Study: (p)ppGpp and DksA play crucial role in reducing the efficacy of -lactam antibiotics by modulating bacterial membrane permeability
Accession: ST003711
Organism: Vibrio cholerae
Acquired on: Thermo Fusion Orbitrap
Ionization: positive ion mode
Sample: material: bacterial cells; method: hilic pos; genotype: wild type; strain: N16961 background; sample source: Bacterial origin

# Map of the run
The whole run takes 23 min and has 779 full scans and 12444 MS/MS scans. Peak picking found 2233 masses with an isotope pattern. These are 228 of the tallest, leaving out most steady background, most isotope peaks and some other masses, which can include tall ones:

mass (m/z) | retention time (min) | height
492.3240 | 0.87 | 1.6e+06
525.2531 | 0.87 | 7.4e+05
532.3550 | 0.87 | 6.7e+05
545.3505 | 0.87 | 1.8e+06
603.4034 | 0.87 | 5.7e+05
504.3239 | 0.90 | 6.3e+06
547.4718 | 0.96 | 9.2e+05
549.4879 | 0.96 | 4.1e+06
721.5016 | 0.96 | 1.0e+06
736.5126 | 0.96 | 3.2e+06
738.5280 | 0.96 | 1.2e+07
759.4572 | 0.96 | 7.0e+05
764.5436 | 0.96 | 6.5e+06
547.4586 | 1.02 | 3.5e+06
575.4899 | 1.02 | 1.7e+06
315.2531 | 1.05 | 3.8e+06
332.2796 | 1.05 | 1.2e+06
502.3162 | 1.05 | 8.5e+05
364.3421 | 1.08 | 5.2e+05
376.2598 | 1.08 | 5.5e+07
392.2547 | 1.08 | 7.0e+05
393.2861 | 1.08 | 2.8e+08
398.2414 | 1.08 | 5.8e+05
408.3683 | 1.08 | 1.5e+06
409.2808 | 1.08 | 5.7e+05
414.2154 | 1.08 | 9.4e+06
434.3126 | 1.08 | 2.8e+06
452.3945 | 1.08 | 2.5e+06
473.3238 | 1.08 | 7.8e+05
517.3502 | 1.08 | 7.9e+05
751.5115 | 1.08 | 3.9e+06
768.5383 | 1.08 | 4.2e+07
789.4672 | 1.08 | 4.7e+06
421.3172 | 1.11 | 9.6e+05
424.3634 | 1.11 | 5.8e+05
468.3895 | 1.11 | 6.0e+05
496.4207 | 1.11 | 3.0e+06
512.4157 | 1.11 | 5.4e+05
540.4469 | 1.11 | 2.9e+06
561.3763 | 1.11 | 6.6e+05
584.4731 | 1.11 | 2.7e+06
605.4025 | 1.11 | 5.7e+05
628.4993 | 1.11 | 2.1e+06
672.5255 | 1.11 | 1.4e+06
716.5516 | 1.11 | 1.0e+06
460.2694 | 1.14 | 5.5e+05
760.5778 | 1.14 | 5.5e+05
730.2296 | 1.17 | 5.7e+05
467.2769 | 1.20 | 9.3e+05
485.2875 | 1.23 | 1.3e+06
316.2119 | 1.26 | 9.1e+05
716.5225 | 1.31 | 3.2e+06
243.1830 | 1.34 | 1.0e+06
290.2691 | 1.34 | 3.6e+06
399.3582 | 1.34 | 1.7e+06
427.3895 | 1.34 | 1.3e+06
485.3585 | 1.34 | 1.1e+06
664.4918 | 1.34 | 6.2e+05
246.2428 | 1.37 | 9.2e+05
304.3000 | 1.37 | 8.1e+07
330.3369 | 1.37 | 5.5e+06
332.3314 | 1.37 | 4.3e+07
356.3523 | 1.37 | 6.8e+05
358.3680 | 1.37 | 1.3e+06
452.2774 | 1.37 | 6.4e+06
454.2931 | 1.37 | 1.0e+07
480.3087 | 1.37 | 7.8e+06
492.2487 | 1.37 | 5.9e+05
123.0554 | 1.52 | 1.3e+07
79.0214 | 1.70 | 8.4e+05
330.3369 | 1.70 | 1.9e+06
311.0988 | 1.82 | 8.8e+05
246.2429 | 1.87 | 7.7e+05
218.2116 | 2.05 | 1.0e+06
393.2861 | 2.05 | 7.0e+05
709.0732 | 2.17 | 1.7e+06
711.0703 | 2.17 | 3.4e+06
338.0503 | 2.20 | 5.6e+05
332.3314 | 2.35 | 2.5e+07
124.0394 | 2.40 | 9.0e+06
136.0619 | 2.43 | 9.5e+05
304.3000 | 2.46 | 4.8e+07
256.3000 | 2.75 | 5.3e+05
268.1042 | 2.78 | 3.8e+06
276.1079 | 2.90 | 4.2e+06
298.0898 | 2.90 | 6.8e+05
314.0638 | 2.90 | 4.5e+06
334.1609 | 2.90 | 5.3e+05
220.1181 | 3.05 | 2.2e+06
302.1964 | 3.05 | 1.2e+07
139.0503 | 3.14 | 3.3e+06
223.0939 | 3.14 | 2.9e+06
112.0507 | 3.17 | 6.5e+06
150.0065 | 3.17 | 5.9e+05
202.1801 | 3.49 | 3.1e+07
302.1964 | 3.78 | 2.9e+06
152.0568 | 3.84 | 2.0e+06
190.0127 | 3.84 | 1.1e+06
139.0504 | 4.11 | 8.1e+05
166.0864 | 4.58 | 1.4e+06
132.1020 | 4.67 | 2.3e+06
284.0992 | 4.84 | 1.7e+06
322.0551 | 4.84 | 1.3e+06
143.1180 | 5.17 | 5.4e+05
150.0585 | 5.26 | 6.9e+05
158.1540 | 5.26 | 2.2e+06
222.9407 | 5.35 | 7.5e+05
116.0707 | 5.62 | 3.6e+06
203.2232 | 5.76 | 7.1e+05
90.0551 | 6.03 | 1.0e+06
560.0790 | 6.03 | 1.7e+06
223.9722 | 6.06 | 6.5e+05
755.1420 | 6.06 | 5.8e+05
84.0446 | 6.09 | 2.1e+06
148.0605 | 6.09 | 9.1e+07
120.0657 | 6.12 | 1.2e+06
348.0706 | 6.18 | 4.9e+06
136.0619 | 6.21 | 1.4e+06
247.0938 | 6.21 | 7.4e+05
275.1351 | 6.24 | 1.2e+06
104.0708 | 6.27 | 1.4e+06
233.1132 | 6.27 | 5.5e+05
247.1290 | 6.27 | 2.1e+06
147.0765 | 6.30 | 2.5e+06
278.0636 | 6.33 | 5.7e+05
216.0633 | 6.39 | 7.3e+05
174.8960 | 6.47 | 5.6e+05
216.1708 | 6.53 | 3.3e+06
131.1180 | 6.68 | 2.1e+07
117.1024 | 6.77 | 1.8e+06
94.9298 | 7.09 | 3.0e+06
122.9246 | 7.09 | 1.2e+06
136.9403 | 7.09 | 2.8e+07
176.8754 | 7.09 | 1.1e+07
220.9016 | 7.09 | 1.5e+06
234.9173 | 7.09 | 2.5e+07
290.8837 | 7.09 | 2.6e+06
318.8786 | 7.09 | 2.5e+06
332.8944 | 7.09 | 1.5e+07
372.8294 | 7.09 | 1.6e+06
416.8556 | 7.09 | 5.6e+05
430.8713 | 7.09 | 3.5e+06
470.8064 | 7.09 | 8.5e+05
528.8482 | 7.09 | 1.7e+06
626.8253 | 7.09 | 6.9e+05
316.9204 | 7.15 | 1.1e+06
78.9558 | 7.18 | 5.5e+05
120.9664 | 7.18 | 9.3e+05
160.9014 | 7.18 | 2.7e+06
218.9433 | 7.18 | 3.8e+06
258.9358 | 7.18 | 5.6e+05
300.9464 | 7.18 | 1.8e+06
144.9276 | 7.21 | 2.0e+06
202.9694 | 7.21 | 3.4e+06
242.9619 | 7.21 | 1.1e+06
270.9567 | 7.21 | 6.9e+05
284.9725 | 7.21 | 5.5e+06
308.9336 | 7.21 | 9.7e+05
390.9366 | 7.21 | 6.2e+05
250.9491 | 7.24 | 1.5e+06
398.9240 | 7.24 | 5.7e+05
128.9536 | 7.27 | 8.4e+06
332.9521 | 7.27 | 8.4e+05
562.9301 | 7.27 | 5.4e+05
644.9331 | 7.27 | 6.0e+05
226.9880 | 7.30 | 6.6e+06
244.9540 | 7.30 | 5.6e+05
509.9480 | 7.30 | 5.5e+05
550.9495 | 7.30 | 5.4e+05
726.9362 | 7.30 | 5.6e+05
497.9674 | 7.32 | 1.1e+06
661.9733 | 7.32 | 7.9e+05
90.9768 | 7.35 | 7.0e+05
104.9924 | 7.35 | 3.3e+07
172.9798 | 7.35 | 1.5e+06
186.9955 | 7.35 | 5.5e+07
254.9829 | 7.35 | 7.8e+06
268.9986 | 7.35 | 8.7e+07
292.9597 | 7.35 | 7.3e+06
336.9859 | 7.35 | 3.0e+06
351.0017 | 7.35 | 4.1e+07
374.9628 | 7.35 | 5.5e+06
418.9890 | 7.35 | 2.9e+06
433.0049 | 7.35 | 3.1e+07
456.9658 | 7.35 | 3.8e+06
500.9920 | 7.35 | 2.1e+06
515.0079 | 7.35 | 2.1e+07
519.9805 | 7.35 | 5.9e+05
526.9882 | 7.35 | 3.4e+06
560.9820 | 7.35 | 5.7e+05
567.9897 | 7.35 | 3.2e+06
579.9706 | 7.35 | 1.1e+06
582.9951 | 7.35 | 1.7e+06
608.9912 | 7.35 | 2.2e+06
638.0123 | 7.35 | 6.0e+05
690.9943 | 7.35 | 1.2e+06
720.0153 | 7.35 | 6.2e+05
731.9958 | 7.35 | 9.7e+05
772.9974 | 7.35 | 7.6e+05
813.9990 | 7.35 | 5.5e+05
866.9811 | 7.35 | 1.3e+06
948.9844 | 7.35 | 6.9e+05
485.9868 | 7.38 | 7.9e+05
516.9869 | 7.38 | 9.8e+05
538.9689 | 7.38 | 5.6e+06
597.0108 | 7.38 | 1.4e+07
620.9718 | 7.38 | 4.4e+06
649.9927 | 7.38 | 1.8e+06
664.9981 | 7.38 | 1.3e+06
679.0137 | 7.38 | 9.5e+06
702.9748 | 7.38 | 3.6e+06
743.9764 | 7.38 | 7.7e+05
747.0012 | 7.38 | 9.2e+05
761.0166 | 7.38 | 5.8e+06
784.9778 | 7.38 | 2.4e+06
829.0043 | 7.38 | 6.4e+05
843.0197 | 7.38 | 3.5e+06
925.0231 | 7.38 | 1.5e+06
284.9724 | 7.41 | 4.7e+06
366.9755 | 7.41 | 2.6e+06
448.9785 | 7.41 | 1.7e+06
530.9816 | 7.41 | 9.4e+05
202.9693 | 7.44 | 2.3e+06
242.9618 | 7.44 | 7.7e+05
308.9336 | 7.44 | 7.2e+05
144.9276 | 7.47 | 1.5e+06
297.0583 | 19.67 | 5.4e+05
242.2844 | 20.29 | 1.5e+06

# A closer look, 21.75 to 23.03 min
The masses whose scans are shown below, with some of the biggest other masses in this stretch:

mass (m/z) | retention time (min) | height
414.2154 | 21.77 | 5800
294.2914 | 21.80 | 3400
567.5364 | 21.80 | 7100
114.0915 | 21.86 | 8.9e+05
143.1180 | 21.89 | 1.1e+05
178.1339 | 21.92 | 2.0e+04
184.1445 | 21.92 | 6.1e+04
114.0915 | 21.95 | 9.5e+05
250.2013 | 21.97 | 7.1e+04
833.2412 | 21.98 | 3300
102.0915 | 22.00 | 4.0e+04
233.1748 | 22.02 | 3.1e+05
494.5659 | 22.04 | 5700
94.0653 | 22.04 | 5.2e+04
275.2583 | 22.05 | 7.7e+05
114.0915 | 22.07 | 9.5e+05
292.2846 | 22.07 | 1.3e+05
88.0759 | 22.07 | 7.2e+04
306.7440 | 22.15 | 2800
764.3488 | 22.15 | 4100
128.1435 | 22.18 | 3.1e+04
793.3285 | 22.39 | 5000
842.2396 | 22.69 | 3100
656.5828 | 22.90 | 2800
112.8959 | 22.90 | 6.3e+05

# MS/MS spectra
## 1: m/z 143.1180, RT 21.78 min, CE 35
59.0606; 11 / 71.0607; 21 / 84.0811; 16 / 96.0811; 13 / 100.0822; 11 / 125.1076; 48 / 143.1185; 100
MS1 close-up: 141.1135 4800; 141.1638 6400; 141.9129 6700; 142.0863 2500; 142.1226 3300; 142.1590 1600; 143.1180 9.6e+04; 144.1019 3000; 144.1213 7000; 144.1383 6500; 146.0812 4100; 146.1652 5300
Composition C7H15N2O+; not identified further.
Peaks: 59.0606 = C2H7N2+ loss of C5H8O | 71.0607 = C3H7N2+ loss of C4H8O | 84.0811 = C5H10N+ loss of C2H5NO | 96.0811 = C6H10N+ loss of CH5NO | 125.1076 = C7H13N2+ loss of H2O | 143.1185 = C7H15N2O+ (precursor)

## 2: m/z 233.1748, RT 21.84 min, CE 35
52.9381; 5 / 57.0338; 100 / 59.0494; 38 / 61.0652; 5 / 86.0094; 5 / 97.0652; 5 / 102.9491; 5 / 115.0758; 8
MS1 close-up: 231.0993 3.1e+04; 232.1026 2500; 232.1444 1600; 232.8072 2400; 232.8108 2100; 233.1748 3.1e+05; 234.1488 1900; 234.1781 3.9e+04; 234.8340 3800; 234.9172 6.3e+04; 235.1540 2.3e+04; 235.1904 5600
Composition C12H25O4+; not identified further.
Peaks: 57.0338 = C3H5O+ loss of C9H20O3 | 59.0494 = C3H7O+ loss of C9H18O3 | 61.0652 = C3H9O+ loss of C9H16O3 | 97.0652 = C6H9O+ | 115.0758 = C6H11O2+ loss of C6H14O2

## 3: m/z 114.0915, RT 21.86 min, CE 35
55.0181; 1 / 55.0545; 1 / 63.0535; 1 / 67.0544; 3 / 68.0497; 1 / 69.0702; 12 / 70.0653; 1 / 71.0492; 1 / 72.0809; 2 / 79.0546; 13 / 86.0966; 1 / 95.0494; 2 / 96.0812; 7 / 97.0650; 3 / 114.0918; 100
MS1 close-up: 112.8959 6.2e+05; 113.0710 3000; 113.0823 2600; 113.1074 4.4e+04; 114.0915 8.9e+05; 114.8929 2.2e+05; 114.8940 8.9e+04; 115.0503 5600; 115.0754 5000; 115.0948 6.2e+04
Composition C6H12NO+; not identified further.
Peaks: 55.0181 = C3H3O+ loss of C3H9N | 55.0545 = C4H7+ loss of C2H5NO | 67.0544 = C5H7+ loss of CH5NO | 68.0497 = C4H6N+ loss of C2H6O | 69.0702 = C5H9+ loss of CH3NO | 70.0653 = C4H8N+ loss of C2H4O | 71.0492 = C4H7O+ loss of C2H5N | 72.0809 = C4H10N+ loss of C2H2O | 79.0546 = C6H7+ loss of H2O + NH3 | 86.0966 = C5H12N+ loss of CO | 96.0812 = C6H10N+ loss of H2O | 97.0650 = C6H9O+ loss of NH3 | 114.0918 = C6H12NO+ (precursor)

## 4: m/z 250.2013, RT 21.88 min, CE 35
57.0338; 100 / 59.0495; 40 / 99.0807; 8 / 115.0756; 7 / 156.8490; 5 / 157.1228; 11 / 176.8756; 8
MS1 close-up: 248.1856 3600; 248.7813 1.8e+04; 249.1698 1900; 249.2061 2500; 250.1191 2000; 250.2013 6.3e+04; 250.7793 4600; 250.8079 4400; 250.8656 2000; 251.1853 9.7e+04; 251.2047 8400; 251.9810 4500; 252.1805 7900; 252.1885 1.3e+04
Ion formula probably C12H28NO4+.
Peaks: 57.0338 = C3H5O+ | 59.0495 = C3H7O+ loss of C9H21NO3 | 99.0807 = C6H11O+ | 115.0756 = C6H11O2+ | 157.1228 = C9H17O2+

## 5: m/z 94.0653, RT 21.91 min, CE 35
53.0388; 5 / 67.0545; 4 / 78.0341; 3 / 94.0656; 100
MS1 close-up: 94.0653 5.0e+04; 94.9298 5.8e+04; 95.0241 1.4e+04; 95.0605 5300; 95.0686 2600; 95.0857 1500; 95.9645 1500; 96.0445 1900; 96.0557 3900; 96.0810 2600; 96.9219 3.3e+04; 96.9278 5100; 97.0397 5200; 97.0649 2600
Composition C6H8N+; not identified further. Likely class: Pyridines and derivatives.
Peaks: 53.0388 = C4H5+ loss of C2H3N | 67.0545 = C5H7+ loss of HCN | 78.0341 = C5H4N+ loss of CH4 | 94.0656 = C6H8N+ (precursor)

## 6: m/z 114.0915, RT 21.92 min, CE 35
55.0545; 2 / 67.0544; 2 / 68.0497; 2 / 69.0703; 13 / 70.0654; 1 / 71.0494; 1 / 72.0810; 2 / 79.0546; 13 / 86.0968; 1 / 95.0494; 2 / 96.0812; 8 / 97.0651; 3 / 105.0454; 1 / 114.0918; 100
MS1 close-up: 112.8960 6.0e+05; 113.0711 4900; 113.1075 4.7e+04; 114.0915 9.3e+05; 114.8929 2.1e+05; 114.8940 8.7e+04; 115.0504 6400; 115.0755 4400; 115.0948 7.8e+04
Composition C6H12NO+; not identified further.
Peaks: 55.0545 = C4H7+ loss of C2H5NO | 67.0544 = C5H7+ loss of CH5NO | 68.0497 = C4H6N+ loss of C2H6O | 69.0703 = C5H9+ loss of CH3NO | 70.0654 = C4H8N+ loss of C2H4O | 71.0494 = C4H7O+ loss of C2H5N | 72.0810 = C4H10N+ loss of C2H2O | 79.0546 = C6H7+ loss of H2O + NH3 | 86.0968 = C5H12N+ loss of CO | 96.0812 = C6H10N+ loss of H2O | 97.0651 = C6H9O+ loss of NH3 | 114.0918 = C6H12NO+ (precursor)

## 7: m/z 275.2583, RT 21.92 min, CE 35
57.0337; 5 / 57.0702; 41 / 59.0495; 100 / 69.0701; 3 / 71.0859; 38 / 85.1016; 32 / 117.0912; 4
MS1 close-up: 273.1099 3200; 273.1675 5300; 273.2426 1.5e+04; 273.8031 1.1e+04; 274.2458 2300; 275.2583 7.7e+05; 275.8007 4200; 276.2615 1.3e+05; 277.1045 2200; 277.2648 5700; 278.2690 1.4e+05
Likely formula C16H34O3 ([M+H]+, ion C16H35O3+).
Peaks: 57.0337 = C3H5O+ | 57.0702 = C4H9+ | 59.0495 = C3H7O+ | 71.0859 = C5H11+ | 85.1016 = C6H13+ loss of C10H22O3 | 117.0912 = C6H13O2+ loss of C10H22O
Structure candidates for C16H34O3 [M+H]+, most likely first: 1-(1-decoxypropan-2-yloxy)propan-2-ol, CCCCCCCCCCOCC(C)OCC(C)O 11% | CC(C)CCCC(C)CCOCC(C)OCC(C)O (in silico) 8% | other 81%

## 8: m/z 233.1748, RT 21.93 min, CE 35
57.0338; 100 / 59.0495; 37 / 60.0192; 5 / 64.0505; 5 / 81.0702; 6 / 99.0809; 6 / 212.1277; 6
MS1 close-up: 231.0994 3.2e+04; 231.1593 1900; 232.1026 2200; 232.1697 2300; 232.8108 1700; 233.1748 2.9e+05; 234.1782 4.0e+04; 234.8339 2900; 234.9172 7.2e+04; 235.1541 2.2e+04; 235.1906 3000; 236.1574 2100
Composition C12H25O4+; not identified further.
Peaks: 57.0338 = C3H5O+ loss of C9H20O3 | 59.0495 = C3H7O+ loss of C9H18O3 | 81.0702 = C6H9+ | 99.0809 = C6H11O+ loss of C6H14O3
Structure candidates, most likely first: C=CCOCC(C)OCC(C)OCC(C)O as [M+H]+ 5% | Tetrapropylene glycol, CC(O)COC(C)COC(C)COC(C)CO as [M+H-H2O]+ 5% | other 90%

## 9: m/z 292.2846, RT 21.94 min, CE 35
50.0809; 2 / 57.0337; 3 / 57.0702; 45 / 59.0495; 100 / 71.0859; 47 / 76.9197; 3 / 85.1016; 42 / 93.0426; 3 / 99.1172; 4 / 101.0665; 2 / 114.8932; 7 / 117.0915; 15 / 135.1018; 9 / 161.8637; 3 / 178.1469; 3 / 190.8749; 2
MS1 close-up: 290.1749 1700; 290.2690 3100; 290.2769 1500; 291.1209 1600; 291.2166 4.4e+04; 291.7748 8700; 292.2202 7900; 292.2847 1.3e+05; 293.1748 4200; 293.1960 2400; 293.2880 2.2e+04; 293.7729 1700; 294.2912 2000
Likely formula C16H34O3 ([M+NH4]+, ion C16H38NO3+).
Peaks: 57.0702 = C4H9+ | 59.0495 = C3H7O+ | 71.0859 = C5H11+ | 85.1016 = C6H13+ | 117.0915 = C6H13O2+ | 135.1018 = C6H15O3+ loss of C10H23N

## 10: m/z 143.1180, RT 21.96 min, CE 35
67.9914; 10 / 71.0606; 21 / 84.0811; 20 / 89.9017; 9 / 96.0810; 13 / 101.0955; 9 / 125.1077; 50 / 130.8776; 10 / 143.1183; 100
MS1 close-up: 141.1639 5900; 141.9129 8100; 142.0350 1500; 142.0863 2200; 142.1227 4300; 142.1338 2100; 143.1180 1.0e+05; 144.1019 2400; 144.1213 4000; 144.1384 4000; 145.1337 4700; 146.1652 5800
Composition C7H15N2O+; not identified further.
Peaks: 71.0606 = C3H7N2+ loss of C4H8O | 84.0811 = C5H10N+ loss of C2H5NO | 96.0810 = C6H10N+ loss of CH5NO | 125.1077 = C7H13N2+ loss of H2O | 143.1183 = C7H15N2O+ (precursor)

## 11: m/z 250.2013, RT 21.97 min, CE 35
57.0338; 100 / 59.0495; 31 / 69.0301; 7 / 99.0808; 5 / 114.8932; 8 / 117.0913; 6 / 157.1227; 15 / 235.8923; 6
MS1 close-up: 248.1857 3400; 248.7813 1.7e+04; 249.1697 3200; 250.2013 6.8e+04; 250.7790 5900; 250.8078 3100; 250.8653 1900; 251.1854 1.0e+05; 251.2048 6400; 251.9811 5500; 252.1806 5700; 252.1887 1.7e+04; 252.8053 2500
Ion formula probably C12H28NO4+.
Peaks: 57.0338 = C3H5O+ | 59.0495 = C3H7O+ loss of C9H21NO3 | 99.0808 = C6H11O+ | 117.0913 = C6H13O2+ loss of C6H15NO2 | 157.1227 = C9H17O2+

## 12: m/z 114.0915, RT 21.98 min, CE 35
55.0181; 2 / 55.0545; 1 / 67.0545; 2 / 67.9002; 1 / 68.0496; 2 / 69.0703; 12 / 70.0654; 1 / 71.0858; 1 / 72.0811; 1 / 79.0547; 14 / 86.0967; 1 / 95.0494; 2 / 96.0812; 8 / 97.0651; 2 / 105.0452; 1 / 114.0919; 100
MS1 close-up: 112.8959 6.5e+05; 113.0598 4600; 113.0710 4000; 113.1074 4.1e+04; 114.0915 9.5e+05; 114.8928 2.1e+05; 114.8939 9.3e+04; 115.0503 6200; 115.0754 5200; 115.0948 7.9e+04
Composition C6H12NO+; not identified further.
Peaks: 55.0181 = C3H3O+ loss of C3H9N | 55.0545 = C4H7+ loss of C2H5NO | 67.0545 = C5H7+ loss of CH5NO | 68.0496 = C4H6N+ loss of C2H6O | 69.0703 = C5H9+ loss of CH3NO | 70.0654 = C4H8N+ loss of C2H4O | 71.0858 = C5H11+ loss of HNCO | 72.0811 = C4H10N+ loss of C2H2O | 79.0547 = C6H7+ loss of H2O + NH3 | 86.0967 = C5H12N+ loss of CO | 96.0812 = C6H10N+ loss of H2O | 97.0651 = C6H9O+ loss of NH3 | 114.0919 = C6H12NO+ (precursor)

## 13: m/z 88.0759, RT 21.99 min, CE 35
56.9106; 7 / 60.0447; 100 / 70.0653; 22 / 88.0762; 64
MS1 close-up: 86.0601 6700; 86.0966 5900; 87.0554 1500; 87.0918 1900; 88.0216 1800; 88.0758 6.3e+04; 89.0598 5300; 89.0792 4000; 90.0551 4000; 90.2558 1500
Likely formula C4H9NO ([M+H]+, ion C4H10NO+).
Peaks: 60.0447 = C2H6NO+ loss of C2H4 | 70.0653 = C4H8N+ loss of H2O | 88.0762 = C4H10NO+ (precursor)
Structure candidates for C4H9NO [M+H]+, most likely first: N-ethylacetamide, CCNC(C)=O 41% | other 59%

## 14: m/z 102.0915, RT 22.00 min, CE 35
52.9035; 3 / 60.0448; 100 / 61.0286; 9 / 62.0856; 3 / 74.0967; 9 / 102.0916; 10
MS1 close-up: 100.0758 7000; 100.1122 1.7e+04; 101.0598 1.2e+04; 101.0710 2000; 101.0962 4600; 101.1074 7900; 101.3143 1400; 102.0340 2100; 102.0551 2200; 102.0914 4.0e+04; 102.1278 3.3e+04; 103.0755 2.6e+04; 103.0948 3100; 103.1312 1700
Composition C5H12NO+; not identified further.
Peaks: 60.0448 = C2H6NO+ loss of C3H6 | 74.0967 = C4H12N+ loss of CO | 102.0916 = C5H12NO+ (precursor)

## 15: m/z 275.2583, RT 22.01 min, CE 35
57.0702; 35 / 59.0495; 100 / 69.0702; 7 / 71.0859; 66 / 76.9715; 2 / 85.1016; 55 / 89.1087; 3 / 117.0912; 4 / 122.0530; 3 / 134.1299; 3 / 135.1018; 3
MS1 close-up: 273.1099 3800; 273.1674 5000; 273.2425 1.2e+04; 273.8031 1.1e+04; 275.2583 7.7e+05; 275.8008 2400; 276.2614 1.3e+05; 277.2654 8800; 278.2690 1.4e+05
Likely formula C16H34O3 ([M+H]+, ion C16H35O3+).
Peaks: 57.0702 = C4H9+ | 59.0495 = C3H7O+ | 69.0702 = C5H9+ | 71.0859 = C5H11+ | 85.1016 = C6H13+ loss of C10H22O3 | 117.0912 = C6H13O2+ loss of C10H22O
Structure candidates for C16H34O3 [M+H]+, most likely first: 1-(1-decoxypropan-2-yloxy)propan-2-ol, CCCCCCCCCCOCC(C)OCC(C)O 11% | CC(C)CCCC(C)CCOCC(C)OCC(C)O (in silico) 8% | other 81%

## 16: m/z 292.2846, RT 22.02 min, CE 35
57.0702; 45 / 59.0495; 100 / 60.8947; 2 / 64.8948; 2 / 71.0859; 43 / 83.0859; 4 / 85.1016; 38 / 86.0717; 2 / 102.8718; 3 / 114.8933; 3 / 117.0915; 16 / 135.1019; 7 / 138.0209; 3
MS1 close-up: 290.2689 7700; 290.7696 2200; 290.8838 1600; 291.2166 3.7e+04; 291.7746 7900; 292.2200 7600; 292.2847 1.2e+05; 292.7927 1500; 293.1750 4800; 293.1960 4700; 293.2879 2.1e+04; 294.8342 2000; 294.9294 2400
Likely formula C16H34O3 ([M+NH4]+, ion C16H38NO3+).
Peaks: 57.0702 = C4H9+ | 59.0495 = C3H7O+ | 71.0859 = C5H11+ | 83.0859 = C6H11+ | 85.1016 = C6H13+ | 117.0915 = C6H13O2+ | 135.1019 = C6H15O3+ loss of C10H23N

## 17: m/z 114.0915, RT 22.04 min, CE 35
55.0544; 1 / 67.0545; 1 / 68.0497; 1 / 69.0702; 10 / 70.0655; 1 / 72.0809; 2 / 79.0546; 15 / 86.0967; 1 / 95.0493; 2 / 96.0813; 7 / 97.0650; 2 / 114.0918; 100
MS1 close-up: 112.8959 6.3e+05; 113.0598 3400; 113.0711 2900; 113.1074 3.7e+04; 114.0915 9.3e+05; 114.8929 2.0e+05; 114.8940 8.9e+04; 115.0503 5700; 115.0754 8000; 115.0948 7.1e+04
Composition C6H12NO+; not identified further.
Peaks: 55.0544 = C4H7+ loss of C2H5NO | 67.0545 = C5H7+ loss of CH5NO | 68.0497 = C4H6N+ loss of C2H6O | 69.0702 = C5H9+ loss of CH3NO | 70.0655 = C4H8N+ loss of C2H4O | 72.0809 = C4H10N+ loss of C2H2O | 79.0546 = C6H7+ loss of H2O + NH3 | 86.0967 = C5H12N+ loss of CO | 96.0813 = C6H10N+ loss of H2O | 97.0650 = C6H9O+ loss of NH3 | 114.0918 = C6H12NO+ (precursor)

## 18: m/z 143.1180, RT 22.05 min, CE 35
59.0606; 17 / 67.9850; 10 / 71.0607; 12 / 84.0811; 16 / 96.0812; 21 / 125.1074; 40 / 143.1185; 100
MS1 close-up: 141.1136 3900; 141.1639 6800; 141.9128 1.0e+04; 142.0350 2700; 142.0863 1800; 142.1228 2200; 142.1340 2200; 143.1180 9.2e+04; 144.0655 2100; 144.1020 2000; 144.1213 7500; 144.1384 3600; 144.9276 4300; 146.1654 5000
Composition C7H15N2O+; not identified further.
Peaks: 59.0606 = C2H7N2+ loss of C5H8O | 71.0607 = C3H7N2+ loss of C4H8O | 84.0811 = C5H10N+ loss of C2H5NO | 96.0812 = C6H10N+ loss of CH5NO | 125.1074 = C7H13N2+ loss of H2O | 143.1185 = C7H15N2O+ (precursor)

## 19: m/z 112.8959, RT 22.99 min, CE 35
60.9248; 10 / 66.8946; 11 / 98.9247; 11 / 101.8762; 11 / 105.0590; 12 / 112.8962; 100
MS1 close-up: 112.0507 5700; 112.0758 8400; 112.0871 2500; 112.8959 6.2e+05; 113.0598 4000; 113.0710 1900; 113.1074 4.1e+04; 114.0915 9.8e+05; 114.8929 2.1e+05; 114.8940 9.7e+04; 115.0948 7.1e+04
Reads as inorganic or metal-containing ion.

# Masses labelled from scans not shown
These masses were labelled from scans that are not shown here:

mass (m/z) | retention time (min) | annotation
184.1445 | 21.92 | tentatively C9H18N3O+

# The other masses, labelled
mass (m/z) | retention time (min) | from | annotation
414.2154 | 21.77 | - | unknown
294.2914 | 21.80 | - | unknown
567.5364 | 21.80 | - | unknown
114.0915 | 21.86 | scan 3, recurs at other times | C6H12NO+ (perhaps background, or a peak's tail)
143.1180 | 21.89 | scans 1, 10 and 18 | C7H15N2O+
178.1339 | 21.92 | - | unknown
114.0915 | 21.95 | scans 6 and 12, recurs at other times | C6H12NO+ (perhaps background, or a peak's tail)
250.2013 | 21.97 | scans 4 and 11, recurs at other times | tentatively C12H28NO4+ (perhaps background, or a peak's tail)
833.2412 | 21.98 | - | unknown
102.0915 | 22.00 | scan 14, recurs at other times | C5H12NO+ (perhaps background, or a peak's tail)
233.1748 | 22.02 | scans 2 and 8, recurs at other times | C12H25O4+ (perhaps background, or a peak's tail)
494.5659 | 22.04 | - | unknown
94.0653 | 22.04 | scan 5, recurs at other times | C6H8N+ (perhaps background, or a peak's tail)
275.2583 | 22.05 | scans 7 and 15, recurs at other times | probably C16H34O3 [M+H]+ (perhaps background, or a peak's tail)
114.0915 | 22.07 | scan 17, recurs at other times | C6H12NO+ (perhaps background, or a peak's tail)
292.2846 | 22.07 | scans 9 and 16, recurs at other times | probably C16H34O3 [M+NH4]+ (perhaps background, or a peak's tail)
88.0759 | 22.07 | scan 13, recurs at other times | probably C4H9NO [M+H]+ (perhaps background, or a peak's tail)
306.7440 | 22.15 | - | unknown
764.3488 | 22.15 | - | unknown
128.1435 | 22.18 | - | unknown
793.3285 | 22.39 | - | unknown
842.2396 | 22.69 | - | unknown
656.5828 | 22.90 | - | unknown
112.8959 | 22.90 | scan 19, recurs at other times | probably an inorganic or metal-containing ion (perhaps background, or a peak's tail)